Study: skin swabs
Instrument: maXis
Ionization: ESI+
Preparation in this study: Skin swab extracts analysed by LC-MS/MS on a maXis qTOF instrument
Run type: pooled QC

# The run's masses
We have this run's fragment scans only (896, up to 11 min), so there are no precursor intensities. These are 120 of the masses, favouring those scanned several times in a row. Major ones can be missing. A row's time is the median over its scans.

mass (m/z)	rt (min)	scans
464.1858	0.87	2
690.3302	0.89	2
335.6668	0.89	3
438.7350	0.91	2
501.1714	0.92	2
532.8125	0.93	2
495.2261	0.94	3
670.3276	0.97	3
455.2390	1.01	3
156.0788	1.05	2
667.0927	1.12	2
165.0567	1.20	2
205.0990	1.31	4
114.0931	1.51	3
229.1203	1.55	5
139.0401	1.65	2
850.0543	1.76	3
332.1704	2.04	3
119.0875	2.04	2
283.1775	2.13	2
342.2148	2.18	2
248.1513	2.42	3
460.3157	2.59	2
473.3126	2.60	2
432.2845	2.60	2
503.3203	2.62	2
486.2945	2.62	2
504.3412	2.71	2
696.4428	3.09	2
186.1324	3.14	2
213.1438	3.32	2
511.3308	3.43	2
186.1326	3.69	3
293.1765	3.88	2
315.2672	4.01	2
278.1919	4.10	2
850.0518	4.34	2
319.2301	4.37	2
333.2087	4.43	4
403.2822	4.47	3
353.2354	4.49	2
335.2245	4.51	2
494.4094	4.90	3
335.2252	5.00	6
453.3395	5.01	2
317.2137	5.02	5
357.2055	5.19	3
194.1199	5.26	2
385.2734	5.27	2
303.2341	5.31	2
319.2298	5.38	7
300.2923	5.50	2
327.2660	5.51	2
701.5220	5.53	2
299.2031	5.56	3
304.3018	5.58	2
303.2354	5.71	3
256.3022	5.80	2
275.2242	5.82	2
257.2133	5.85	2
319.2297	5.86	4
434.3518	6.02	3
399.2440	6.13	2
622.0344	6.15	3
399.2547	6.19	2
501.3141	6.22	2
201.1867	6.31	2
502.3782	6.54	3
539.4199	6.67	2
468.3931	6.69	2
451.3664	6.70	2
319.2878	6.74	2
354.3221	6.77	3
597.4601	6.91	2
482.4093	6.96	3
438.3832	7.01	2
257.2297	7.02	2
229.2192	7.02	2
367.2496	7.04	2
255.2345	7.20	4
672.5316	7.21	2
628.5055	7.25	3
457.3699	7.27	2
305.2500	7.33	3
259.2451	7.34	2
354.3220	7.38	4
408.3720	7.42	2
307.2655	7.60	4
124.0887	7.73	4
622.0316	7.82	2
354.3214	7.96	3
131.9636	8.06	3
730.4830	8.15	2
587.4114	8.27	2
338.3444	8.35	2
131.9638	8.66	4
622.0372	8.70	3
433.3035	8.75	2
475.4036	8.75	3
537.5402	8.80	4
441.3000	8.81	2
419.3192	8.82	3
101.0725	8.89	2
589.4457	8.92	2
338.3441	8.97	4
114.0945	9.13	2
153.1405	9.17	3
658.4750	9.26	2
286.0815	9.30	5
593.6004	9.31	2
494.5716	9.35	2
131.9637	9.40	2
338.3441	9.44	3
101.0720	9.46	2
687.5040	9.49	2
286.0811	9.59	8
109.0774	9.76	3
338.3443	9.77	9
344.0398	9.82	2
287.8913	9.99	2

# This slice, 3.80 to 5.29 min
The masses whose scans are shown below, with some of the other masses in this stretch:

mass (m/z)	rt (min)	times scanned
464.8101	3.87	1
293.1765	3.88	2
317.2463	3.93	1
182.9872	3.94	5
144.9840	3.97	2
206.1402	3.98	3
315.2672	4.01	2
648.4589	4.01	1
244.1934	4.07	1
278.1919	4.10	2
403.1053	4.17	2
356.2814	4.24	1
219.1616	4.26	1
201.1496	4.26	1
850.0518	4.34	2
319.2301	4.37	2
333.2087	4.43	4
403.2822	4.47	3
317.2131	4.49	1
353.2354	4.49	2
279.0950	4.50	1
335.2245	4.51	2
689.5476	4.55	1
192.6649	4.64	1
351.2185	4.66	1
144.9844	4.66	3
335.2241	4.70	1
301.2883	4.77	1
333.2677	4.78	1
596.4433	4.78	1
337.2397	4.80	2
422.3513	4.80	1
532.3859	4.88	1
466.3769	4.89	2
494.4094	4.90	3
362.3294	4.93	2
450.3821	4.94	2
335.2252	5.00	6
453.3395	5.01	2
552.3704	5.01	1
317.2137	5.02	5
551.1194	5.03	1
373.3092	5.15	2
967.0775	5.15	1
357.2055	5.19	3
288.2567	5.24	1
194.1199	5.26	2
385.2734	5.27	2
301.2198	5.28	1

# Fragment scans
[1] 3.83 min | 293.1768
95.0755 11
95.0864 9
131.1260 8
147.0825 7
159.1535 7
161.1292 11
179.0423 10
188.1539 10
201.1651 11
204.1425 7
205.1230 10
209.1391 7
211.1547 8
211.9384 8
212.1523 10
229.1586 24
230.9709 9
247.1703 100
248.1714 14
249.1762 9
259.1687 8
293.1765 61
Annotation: Neutral losses: CH2O2 to 247.1703, CH2O2 + H2O to 229.1586. Tentative composition C17H25O4+. Estimated probability 0.63.

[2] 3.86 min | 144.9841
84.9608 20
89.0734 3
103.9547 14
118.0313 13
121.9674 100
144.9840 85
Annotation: Tentative composition C5H2N2NaS+. Much of the strong signal is not assigned to this ion.

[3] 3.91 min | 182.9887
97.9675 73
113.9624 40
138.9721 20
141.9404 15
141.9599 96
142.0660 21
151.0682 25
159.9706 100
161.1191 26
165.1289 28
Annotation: Likely inorganic or metal-containing ion. Estimated probability 0.80.

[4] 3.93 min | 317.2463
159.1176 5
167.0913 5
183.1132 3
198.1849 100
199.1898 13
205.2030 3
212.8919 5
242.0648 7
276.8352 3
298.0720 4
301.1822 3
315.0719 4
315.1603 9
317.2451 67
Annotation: Tentative composition C16H33N2O4+. This scan alone may not settle the call. Estimated probability 0.76.

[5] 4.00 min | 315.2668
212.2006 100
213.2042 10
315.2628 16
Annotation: [M+H]+ of C17H34N2O3; best candidate, uncertain: 2-[3-(decanoylamino)propyl-dimethylazaniumyl]acetate, CCCCCCCCCC(=O)NCCC[N+](C)(C)CC(=O)[O-]. Estimated probability 0.54.
Candidates for C17H34N2O3 [M+H]+, with the chance of each:
- 2-[3-(decanoylamino)propyl-dimethylazaniumyl]acetate, CCCCCCCCCC(=O)NCCC[N+](C)(C)CC(=O)[O-]: 0.54
- not listed: 0.46

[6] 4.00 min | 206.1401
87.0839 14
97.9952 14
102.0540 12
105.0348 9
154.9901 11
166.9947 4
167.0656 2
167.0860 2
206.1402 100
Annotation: Composition C9H20NO4+; not identified further. This scan alone may not settle the call.

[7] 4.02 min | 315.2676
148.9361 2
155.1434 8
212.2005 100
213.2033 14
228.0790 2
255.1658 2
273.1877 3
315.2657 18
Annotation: Composition C17H35N2O3+; not identified further. This scan alone may not settle the call. Estimated probability 0.96.
Candidates for C17H34N2O3 [M+H]+, with the chance of each:
- 2-[3-(decanoylamino)propyl-dimethylazaniumyl]acetate, CCCCCCCCCC(=O)NCCC[N+](C)(C)CC(=O)[O-]: 0.48
- not listed: 0.52

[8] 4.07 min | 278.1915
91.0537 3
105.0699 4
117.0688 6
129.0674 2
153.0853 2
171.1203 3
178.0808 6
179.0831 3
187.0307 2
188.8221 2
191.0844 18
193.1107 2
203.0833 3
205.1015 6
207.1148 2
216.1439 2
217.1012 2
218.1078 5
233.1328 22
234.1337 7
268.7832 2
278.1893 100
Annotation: Neutral losses: C2H7N to 233.1328. Composition C20H24N+; not identified further. Estimated probability 0.95. Class: Dibenzocycloheptenes. This scan alone may not settle the call.

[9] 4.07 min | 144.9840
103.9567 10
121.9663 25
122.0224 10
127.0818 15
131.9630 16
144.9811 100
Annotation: Likely inorganic or metal-containing ion. Estimated probability 0.80.

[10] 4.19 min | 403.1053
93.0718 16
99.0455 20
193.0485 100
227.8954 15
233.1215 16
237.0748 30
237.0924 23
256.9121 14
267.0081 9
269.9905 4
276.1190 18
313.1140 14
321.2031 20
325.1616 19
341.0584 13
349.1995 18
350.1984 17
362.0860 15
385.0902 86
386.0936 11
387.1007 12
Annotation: [M+H]+ of C20H18O9; best candidate, uncertain: O=C(O)c1ccc(C(=O)OCCOC(=O)c2ccc(C(=O)OCCO)cc2)cc1. Estimated probability 0.52. Class: Benzene and substituted derivatives. This scan alone may not settle the call.
Candidates for C20H18O9 [M+H]+, with the chance of each:
- O=C(O)c1ccc(C(=O)OCCOC(=O)c2ccc(C(=O)OCCO)cc2)cc1: 0.52
- O=C(O)c1ccc(C(=O)OCCOCCOC(=O)c2ccc(C(=O)O)cc2)cc1: 0.03
- not listed: 0.45

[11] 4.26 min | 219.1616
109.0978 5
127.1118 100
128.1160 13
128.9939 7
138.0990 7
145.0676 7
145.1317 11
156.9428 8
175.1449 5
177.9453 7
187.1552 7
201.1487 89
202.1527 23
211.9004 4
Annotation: A weak lead: MG 8:0, C11H22O4, [M+H]+. This scan alone may not settle the call. Estimated probability 0.52.

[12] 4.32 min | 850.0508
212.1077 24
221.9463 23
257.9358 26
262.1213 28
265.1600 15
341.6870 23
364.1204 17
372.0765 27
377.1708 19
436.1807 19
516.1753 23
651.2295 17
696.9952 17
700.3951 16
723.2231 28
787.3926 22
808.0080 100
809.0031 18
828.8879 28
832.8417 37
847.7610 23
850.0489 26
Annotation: Neutral losses: C3H6 to 808.0080.

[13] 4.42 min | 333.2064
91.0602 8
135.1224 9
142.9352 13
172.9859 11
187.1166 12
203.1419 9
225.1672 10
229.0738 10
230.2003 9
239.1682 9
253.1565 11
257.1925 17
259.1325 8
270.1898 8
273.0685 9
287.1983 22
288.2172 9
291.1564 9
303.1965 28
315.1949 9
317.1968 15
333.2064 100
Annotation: Neutral losses: H2O to 315.1949, CH2O to 303.1965, CH2O2 to 287.1983. Composition C20H29O4+; not identified further.

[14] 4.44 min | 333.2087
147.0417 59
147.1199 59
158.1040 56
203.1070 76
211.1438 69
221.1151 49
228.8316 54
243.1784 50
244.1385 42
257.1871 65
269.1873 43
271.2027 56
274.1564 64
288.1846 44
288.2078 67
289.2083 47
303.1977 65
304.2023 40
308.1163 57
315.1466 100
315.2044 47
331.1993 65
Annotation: Neutral losses: CH2O to 303.1977. Tentative composition C20H29O4+. This scan alone may not settle the call.

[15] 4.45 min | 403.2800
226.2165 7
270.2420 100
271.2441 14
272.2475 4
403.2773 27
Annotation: Tentative composition C20H39N2O6+. Estimated probability 0.52.
Candidates for C20H38N2O6 [M+H]+, with the chance of each:
- CCCCCCCCCCCC(=O)N(CCO)CCN(CC(=O)O)CC(=O)O: 0.43
- not listed: 0.57

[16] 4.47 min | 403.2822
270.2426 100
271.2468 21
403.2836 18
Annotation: Tentative composition C20H39N2O6+. Estimated probability 0.52.
Candidates for C20H38N2O6 [M+H]+, with the chance of each:
- CCCCCCCCCCCC(=O)N(CCO)CCN(CC(=O)O)CC(=O)O: 0.43
- not listed: 0.57

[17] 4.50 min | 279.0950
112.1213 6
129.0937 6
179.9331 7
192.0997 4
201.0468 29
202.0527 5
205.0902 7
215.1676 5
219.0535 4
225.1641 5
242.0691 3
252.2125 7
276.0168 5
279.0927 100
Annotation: Neutral losses: C6H6 to 201.0468. [M+H]+ of C18H15OP; best candidate, uncertain: Triphenylphosphine oxide, O=P(c1ccccc1)(c1ccccc1)c1ccccc1.

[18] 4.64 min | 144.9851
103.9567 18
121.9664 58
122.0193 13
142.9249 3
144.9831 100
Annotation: Likely inorganic or metal-containing ion. Estimated probability 0.80.

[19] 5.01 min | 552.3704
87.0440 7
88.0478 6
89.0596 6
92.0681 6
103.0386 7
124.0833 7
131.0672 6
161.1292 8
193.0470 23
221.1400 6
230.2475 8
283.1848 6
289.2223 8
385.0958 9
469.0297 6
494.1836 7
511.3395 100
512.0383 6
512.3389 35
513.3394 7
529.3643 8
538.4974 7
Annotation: By mass alone: 103.0386 C4H7O3+, 89.0596 C4H9O2+, 87.0440 C4H7O2+.

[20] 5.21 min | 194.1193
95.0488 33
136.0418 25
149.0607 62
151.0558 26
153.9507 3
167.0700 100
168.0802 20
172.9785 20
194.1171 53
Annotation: Neutral losses: C2H7N to 149.0607. Tentative composition C11H16NO2+. This scan alone may not settle the call. Much of the strong signal is not assigned to this ion.

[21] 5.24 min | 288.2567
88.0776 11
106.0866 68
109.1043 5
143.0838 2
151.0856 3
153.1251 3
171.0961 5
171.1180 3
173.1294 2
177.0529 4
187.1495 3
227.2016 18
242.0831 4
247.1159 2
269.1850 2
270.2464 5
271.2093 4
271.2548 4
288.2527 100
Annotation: Likely Lauryl diethanolamide, CCCCCCCCCCCC(=O)N(CCO)CCO or a close isomer (C16H33NO3, [M+H]+). Estimated probability 0.85. Class: Fatty Acyls. This scan alone may not settle the call.
Candidates for C16H33NO3 [M+H]+, with the chance of each:
- Lauryl diethanolamide, CCCCCCCCCCCC(=O)N(CCO)CCO: 0.39
- not listed: 0.61

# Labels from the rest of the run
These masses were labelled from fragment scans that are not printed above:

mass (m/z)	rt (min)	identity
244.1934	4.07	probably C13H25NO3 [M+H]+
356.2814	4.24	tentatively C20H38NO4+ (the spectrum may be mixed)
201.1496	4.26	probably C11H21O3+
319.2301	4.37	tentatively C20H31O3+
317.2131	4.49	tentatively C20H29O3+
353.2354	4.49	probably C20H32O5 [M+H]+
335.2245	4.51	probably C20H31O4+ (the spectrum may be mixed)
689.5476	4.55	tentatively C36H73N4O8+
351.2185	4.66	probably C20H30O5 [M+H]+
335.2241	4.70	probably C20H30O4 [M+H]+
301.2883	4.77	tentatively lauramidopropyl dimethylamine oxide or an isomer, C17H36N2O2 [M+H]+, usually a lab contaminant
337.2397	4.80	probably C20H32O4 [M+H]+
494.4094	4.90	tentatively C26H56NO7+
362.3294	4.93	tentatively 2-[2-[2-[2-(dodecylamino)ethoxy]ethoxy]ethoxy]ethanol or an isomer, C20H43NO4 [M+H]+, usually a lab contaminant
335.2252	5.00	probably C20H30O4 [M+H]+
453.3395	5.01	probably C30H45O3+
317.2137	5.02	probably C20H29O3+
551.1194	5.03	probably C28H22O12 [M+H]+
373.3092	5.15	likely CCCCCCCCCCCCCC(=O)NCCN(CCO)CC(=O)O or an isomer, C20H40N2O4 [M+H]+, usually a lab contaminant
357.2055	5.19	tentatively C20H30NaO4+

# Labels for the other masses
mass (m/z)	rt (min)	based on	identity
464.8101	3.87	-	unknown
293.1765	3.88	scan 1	tentatively C17H25O4+
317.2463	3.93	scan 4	tentatively C16H33N2O4+
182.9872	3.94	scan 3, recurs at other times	probably an inorganic or metal-containing ion (perhaps background, or a peak's tail)
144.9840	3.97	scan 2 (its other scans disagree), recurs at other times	tentatively C5H2N2NaS+ (the spectrum may be mixed) (perhaps background, or a peak's tail)
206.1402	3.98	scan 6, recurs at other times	probably C9H20NO4+ (perhaps background, or a peak's tail)
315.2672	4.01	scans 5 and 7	tentatively 2-[3-(decanoylamino)propyl-dimethylazaniumyl]acetate, C17H34N2O3 [M+H]+, usually a lab contaminant
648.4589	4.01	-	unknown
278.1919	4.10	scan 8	probably C20H24N+
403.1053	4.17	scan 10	tentatively O=C(O)c1ccc(C(=O)OCCOC(=O)c2ccc(C(=O)OCCO)cc2)cc1, C20H18O9 [M+H]+, usually a lab contaminant
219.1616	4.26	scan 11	tentatively MG 8:0, C11H22O4 [M+H]+
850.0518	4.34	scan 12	unknown
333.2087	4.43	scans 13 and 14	probably C20H29O4+
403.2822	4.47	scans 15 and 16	tentatively C20H39N2O6+
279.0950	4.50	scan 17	tentatively Triphenylphosphine oxide, C18H15OP [M+H]+, usually a lab contaminant
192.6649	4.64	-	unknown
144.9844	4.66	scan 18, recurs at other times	probably an inorganic or metal-containing ion (perhaps background, or a peak's tail)
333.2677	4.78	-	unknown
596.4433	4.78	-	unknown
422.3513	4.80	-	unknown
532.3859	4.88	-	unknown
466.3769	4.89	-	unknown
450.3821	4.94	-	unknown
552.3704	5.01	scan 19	unknown
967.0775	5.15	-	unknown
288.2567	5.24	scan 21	likely Lauryl diethanolamide or an isomer, C16H33NO3 [M+H]+, usually a lab contaminant
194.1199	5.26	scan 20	tentatively C11H16NO2+ (the spectrum may be mixed)
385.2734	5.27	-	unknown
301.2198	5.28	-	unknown